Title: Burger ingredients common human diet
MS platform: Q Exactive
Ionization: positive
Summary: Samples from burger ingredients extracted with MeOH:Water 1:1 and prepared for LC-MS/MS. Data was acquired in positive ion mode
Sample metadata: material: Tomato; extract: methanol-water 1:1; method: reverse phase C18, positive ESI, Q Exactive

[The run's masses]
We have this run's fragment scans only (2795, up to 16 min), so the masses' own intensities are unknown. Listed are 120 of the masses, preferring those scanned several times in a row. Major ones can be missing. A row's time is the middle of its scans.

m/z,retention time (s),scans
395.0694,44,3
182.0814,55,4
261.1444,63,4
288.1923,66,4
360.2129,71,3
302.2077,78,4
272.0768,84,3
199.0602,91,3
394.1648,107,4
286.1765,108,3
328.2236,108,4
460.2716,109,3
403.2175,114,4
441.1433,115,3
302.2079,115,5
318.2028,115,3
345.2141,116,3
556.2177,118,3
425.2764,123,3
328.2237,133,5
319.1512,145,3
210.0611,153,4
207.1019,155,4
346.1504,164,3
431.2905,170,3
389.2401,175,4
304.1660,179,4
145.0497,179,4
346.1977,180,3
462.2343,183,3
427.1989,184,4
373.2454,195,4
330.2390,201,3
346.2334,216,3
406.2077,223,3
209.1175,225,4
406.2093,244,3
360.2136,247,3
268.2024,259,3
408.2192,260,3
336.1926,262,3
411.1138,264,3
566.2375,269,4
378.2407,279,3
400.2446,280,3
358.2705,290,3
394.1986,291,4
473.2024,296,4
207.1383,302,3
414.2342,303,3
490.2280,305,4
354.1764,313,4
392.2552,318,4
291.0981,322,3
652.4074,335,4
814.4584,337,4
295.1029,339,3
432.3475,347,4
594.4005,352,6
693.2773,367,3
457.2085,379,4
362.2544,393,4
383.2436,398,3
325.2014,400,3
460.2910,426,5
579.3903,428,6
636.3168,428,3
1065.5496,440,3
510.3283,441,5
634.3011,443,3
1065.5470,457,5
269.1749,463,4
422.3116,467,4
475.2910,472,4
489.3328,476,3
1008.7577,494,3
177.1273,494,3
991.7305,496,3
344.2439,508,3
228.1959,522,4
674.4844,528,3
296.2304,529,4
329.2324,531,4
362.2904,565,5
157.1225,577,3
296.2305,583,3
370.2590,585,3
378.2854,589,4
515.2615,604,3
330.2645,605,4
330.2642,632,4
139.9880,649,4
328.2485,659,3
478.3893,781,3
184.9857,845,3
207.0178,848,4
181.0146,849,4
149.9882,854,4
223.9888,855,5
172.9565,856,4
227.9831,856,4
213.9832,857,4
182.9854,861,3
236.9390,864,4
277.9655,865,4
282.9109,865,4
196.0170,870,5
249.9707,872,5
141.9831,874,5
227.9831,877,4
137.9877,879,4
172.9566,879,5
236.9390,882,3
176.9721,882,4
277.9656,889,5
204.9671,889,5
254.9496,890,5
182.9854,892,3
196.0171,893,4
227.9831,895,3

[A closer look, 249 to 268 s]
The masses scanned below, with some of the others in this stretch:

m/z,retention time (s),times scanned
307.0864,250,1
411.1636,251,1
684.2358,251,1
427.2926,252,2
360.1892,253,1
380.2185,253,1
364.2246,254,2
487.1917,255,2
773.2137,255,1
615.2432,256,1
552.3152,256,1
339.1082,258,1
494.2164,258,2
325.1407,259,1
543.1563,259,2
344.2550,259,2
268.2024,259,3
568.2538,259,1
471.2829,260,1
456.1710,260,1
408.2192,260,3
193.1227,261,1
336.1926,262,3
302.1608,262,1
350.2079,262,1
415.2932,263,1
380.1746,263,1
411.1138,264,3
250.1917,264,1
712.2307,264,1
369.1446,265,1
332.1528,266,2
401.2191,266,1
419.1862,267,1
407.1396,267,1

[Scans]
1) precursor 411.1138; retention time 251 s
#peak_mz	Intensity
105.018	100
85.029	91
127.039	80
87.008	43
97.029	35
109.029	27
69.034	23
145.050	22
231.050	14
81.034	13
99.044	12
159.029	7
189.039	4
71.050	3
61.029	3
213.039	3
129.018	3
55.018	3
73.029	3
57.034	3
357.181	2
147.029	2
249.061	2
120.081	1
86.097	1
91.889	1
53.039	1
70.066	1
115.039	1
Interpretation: Best ion formula, uncertain: C15H23O13+.
Possible structures for C15H24O14 [M+H-H2O]+ (probability): O=C(O)CC(=O)OCC1OC(OC2C(CO)OC(O)C(O)C2O)C(O)C(O)C1O (in silico) (0.11); O=C(O)CC(=O)OCC1OC(OCC2OC(O)C(O)C(O)C2O)C(O)C(O)C1O (in silico) (0.06); none of these (0.83)
Assigned peaks: 69.034: C4H5O+; 81.034: C5H5O+; 85.029: C4H5O2+; 87.008: C3H3O3+; 97.029: C5H5O2+; 99.044: C5H7O2+; 105.018: C3H5O4+; 109.029: C6H5O2+; 127.039: C6H7O3+; 145.050: C6H9O4+; 159.029: C6H7O5+; 189.039: C7H9O6+; 231.050: C9H11O7+

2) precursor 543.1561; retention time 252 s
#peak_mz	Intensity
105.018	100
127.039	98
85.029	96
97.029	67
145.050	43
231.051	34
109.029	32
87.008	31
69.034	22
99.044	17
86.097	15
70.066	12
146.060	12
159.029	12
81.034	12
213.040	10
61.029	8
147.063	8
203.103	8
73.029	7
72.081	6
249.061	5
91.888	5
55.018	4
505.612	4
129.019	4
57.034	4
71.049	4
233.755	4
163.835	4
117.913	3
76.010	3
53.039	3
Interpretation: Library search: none. Ranked ion formulas (unconfirmed): C33H23N2O6+ 0.18. Small ions: 159.029 C6H7O5+, 145.050 C6H9O4+, 127.039 C6H7O3+, 109.029 C6H5O2+, 105.018 C3H5O4+, 99.044 C5H7O2+, 97.029 C5H5O2+, 87.008 C3H3O3+, 86.097 C5H12N+, 85.029 C4H5O2+, 81.034 C5H5O+, 73.029 C3H5O2+, 72.081 C4H10N+, 70.066 C4H8N+, 69.034 C4H5O+, 61.029 C2H5O2+. Possible markers: 86.097 (leucine or isoleucine immonium).

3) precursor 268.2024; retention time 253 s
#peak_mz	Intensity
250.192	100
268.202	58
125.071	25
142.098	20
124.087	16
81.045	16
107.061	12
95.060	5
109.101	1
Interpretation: The ion is C14H26N3O2+.
Assigned peaks: 81.045: C4H5N2+; 95.060: C5H7N2+; 107.061: C6H7N2+; 124.087: C6H10N3+; 125.071: C6H9N2O+; 142.098: C6H12N3O+; 250.192: C14H24N3O+ (H2O lost); 268.202: precursor

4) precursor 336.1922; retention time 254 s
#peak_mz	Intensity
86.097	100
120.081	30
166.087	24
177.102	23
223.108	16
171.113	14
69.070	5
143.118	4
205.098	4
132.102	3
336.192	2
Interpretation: Tentatively Ile-Gly-Phe, CCC(C)C(N)C(=O)NCC(=O)NC(Cc1ccccc1)C(=O)O or a related isomer (C17H25N3O4, [M+H]+). Likely class: Polypeptides.
Assigned peaks: 69.070: C5H9+; 86.097: C5H12N+; 120.081: C8H10N+; 143.118: C7H15N2O+; 166.087: C9H12NO2+; 171.113: C8H15N2O2+; 177.102: C10H13N2O+; 223.108: C11H15N2O3+; 336.192: precursor

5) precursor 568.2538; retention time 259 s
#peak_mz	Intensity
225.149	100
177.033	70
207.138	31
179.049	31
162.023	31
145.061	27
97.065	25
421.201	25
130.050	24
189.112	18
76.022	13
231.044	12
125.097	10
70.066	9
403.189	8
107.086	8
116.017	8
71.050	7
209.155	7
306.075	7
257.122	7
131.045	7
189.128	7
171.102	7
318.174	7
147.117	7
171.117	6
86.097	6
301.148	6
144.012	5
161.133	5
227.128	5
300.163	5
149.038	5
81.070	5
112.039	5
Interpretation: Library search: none. Ranked ion formulas (unconfirmed): C23H42N3O11S+ 0.08. Small ions: 171.117 C13H15+, 171.102 C9H15O3+, 161.133 C12H17+, 147.117 C11H15+, 145.061 C5H9N2O3+, 130.050 C5H8NO3+, 125.097 C8H13O+, 107.086 C8H11+, 97.065 C6H9O+, 86.097 C5H12N+, 71.050 C4H7O+, 70.066 C4H8N+.

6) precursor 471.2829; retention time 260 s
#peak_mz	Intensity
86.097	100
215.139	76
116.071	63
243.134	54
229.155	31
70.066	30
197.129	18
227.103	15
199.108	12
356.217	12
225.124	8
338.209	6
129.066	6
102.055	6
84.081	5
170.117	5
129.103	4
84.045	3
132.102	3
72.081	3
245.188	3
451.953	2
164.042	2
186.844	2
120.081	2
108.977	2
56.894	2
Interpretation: C22H39N4O7+; most likely C22H38N4O7 as [M+H]+. No structure assigned.
Assigned peaks: 70.066: C4H8N+; 84.081: C5H10N+; 86.097: C5H12N+; 102.055: C4H8NO2+; 116.071: C5H10NO2+; 129.066: C5H9N2O2+; 170.117: C9H16NO2+; 197.129: C10H17N2O2+; 199.108: C9H15N2O3+; 215.139: C10H19N2O3+; 225.124: C11H17N2O3+; 227.103: C10H15N2O4+; 229.155: C11H21N2O3+; 243.134: C11H19N2O4+; 356.217: C17H30N3O5+

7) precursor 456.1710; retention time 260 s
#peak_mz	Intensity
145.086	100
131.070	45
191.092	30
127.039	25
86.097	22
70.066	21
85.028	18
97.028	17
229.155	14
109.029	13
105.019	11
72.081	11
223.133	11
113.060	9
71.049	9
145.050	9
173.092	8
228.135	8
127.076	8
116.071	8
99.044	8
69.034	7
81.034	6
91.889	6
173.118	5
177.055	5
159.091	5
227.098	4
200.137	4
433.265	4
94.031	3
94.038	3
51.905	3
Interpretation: The ion is C17H30NO13+.
Assigned peaks: 69.034: C4H5O+; 71.049: C4H7O+; 81.034: C5H5O+; 85.028: C4H5O2+; 97.028: C5H5O2+; 99.044: C5H7O2+; 105.019: C3H5O4+; 109.029: C6H5O2+; 113.060: C6H9O2+; 127.039: C6H7O3+; 127.076: C7H11O2+; 131.070: C6H11O3+; 145.050: C6H9O4+; 145.086: C7H13O3+; 173.118: C9H17O3+; 177.055: C10H9O3+; 191.092: C8H15O5+; 223.133: C13H19O3+

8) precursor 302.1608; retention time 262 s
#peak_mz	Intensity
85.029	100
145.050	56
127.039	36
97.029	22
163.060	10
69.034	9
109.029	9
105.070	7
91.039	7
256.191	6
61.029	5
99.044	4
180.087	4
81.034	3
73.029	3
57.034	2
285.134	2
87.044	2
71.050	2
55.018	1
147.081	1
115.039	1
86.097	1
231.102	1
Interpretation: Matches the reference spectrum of Phenylethyl 2-Glucoside. Formula C14H20O6, ion [M+NH4]+, structure OCC1OC(OCCc2ccccc2)C(O)C(O)C1O. Isomers are not excluded. Class: Organic oxygen compounds / Organooxygen compounds.
Assigned peaks: 57.034: C3H5O+; 61.029: C2H5O2+; 69.034: C4H5O+; 73.029: C3H5O2+; 81.034: C5H5O+; 85.029: C4H5O2+; 87.044: C4H7O2+; 91.039: C3H7O3+; 97.029: C5H5O2+; 99.044: C5H7O2+; 105.070: C8H9+; 109.029: C6H5O2+; 115.039: C5H7O3+; 127.039: C6H7O3+; 145.050: C6H9O4+; 147.081: C10H11O+; 163.060: C6H11O5+; 180.087: C6H14NO5+; 231.102: C14H15O3+; 285.134: C14H21O6+ (NH3 lost)

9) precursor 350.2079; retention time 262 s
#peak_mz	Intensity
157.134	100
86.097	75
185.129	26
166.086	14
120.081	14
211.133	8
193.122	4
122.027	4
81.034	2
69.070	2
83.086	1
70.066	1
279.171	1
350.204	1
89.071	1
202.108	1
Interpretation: Likely Ile-Ala-Phe, CCC(C)C(N)C(=O)NC(C)C(=O)NC(Cc1ccccc1)C(=O)O or a close isomer (C18H27N3O4, [M+H]+). Likely class: Polypeptides.
Assigned peaks: 86.097: C5H12N+; 120.081: C8H10N+; 157.134: C8H17N2O+; 166.086: C9H12NO2+; 185.129: C9H17N2O2+; 193.122: C12H17O2+; 211.133: C12H19O3+; 350.204: precursor

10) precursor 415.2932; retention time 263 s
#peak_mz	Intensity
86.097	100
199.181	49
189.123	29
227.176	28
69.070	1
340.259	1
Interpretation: C20H39N4O5+; most likely C20H38N4O5 as [M+H]+. No structure assigned. Likely class: Polypeptides.
Assigned peaks: 86.097: C5H12N+; 189.123: C8H17N2O3+; 199.181: C11H23N2O+; 227.176: C12H23N2O2+

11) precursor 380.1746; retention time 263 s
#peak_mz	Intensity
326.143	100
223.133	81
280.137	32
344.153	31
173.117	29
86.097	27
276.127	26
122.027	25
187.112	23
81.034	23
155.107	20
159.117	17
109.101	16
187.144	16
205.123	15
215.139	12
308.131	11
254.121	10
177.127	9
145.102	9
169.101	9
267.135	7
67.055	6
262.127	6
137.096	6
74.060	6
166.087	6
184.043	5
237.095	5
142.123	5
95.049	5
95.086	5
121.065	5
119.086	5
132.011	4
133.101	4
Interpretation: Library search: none. Ranked ion formulas (unconfirmed): C16H30NO7S+ 0.47. Mass differences fit 2 H2O to 344.153, 3 H2O to 326.143. Small ions: 173.117 C9H17O3+, 169.101 C13H13+, 166.087 C9H12NO2+, 159.117 C12H15+, 155.107 C9H15O2+, 145.102 C11H13+, 142.123 C8H16NO+, 137.096 C9H13O+, 109.101 C8H13+, 95.049 C6H7O+, 86.097 C5H12N+, 81.034 C5H5O+, 74.060 C3H8NO+, 67.055 C5H7+. Possible markers: 86.097 (leucine or isoleucine immonium).

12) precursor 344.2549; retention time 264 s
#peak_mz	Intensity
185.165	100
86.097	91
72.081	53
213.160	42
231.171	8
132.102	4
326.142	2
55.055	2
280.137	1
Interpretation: C17H34N3O4+; most likely C17H33N3O4 as [M+H]+. No structure assigned. Likely class: Polypeptides.
Possible structures for C17H33N3O4 [M+H]+ (probability): Val-Ile-Ile, CCC(C)C(NC(=O)C(NC(=O)C(N)C(C)C)C(C)CC)C(=O)O (0.06); Val-Ile-Leu, CCC(C)C(NC(=O)C(N)C(C)C)C(=O)NC(CC(C)C)C(=O)O (0.04); Val-Leu-Ile, CCC(C)C(NC(=O)C(CC(C)C)NC(=O)C(N)C(C)C)C(=O)O (0.03); none of these (0.87)
Assigned peaks: 72.081: C4H10N+; 86.097: C5H12N+; 132.102: C6H14NO2+; 185.165: C10H21N2O+; 213.160: C11H21N2O2+; 231.171: C11H23N2O3+

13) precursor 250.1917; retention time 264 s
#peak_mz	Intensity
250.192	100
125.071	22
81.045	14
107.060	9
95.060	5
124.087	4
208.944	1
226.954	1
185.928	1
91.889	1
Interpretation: Best ion formula, uncertain: C14H24N3O+.
Possible structures for C14H25N3O2 [M+H-H2O]+ (probability): CCCCCCCC(=O)NC(CO)Cc1cnc[nH]1 (0.46); none of these (0.54)
Assigned peaks: 81.045: C4H5N2+; 95.060: C5H7N2+; 107.060: C6H7N2+; 124.087: C6H10N3+; 125.071: C6H9N2O+; 250.192: precursor

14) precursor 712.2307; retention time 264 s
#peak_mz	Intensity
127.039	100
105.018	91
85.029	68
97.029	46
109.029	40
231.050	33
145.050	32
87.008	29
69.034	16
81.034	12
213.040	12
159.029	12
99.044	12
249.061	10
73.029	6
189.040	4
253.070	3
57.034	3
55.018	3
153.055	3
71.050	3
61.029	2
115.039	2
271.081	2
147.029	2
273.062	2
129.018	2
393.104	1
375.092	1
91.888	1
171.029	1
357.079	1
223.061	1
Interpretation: C28H42NO20+; most likely C28H38O20 as [M+NH4]+. No structure assigned.
Assigned peaks: 69.034: C4H5O+; 73.029: C3H5O2+; 81.034: C5H5O+; 85.029: C4H5O2+; 87.008: C3H3O3+; 97.029: C5H5O2+; 99.044: C5H7O2+; 105.018: C3H5O4+; 109.029: C6H5O2+; 127.039: C6H7O3+; 145.050: C6H9O4+; 159.029: C6H7O5+; 213.040: C9H9O6+; 231.050: C9H11O7+; 249.061: C9H13O8+

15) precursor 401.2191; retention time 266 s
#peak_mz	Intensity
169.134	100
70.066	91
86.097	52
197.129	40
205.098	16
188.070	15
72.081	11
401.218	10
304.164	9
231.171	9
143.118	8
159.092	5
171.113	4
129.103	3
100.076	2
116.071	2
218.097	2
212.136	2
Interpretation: Tentatively CC(C)C(NC(=O)C1CCCN1)C(=O)NC(Cc1c[nH]c2ccccc12)C(=O)O or a related isomer (C21H28N4O4, [M+H]+). Likely class: Carboxylic acids and derivatives.
Assigned peaks: 70.066: C4H8N+; 72.081: C4H10N+; 86.097: C5H12N+; 143.118: C7H15N2O+; 159.092: C10H11N2+; 169.134: C9H17N2O+; 171.113: C8H15N2O2+; 188.070: C11H10NO2+; 197.129: C10H17N2O2+; 205.098: C11H13N2O2+; 231.171: C11H23N2O3+; 401.218: precursor

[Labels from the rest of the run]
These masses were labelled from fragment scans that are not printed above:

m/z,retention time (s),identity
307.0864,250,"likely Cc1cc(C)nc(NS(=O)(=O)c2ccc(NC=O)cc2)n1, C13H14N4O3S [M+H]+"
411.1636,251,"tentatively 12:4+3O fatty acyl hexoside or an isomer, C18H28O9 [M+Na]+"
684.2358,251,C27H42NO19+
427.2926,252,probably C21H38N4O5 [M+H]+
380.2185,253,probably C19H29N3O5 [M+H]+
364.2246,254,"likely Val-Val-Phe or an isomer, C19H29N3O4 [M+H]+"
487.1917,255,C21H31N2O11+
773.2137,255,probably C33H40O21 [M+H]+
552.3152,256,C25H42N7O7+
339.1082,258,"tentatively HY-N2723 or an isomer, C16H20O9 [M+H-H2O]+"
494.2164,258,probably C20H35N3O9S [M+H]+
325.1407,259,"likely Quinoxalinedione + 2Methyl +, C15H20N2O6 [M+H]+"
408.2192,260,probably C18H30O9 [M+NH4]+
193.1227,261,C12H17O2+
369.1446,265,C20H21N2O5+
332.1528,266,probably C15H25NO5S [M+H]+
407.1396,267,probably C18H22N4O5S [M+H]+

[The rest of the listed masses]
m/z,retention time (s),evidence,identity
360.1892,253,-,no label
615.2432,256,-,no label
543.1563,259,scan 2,no label
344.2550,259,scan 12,probably C17H33N3O4 [M+H]+
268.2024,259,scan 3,C14H26N3O2+
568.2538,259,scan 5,no label
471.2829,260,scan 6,probably C22H38N4O7 [M+H]+
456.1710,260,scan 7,C17H30NO13+
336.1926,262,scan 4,"tentatively Ile-Gly-Phe or an isomer, C17H25N3O4 [M+H]+"
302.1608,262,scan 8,"putatively Phenylethyl 2-Glucoside or an isomer, C14H20O6 [M+NH4]+"
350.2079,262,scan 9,"likely Ile-Ala-Phe or an isomer, C18H27N3O4 [M+H]+"
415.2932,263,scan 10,probably C20H38N4O5 [M+H]+
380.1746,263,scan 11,no label
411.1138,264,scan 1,tentatively C15H23O13+
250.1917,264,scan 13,tentatively C14H24N3O+
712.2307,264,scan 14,probably C28H38O20 [M+NH4]+
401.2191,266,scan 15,"tentatively CC(C)C(NC(=O)C1CCCN1)C(=O)NC(Cc1c[nH]c2ccccc12)C(=O)O or an isomer, C21H28N4O4 [M+H]+"
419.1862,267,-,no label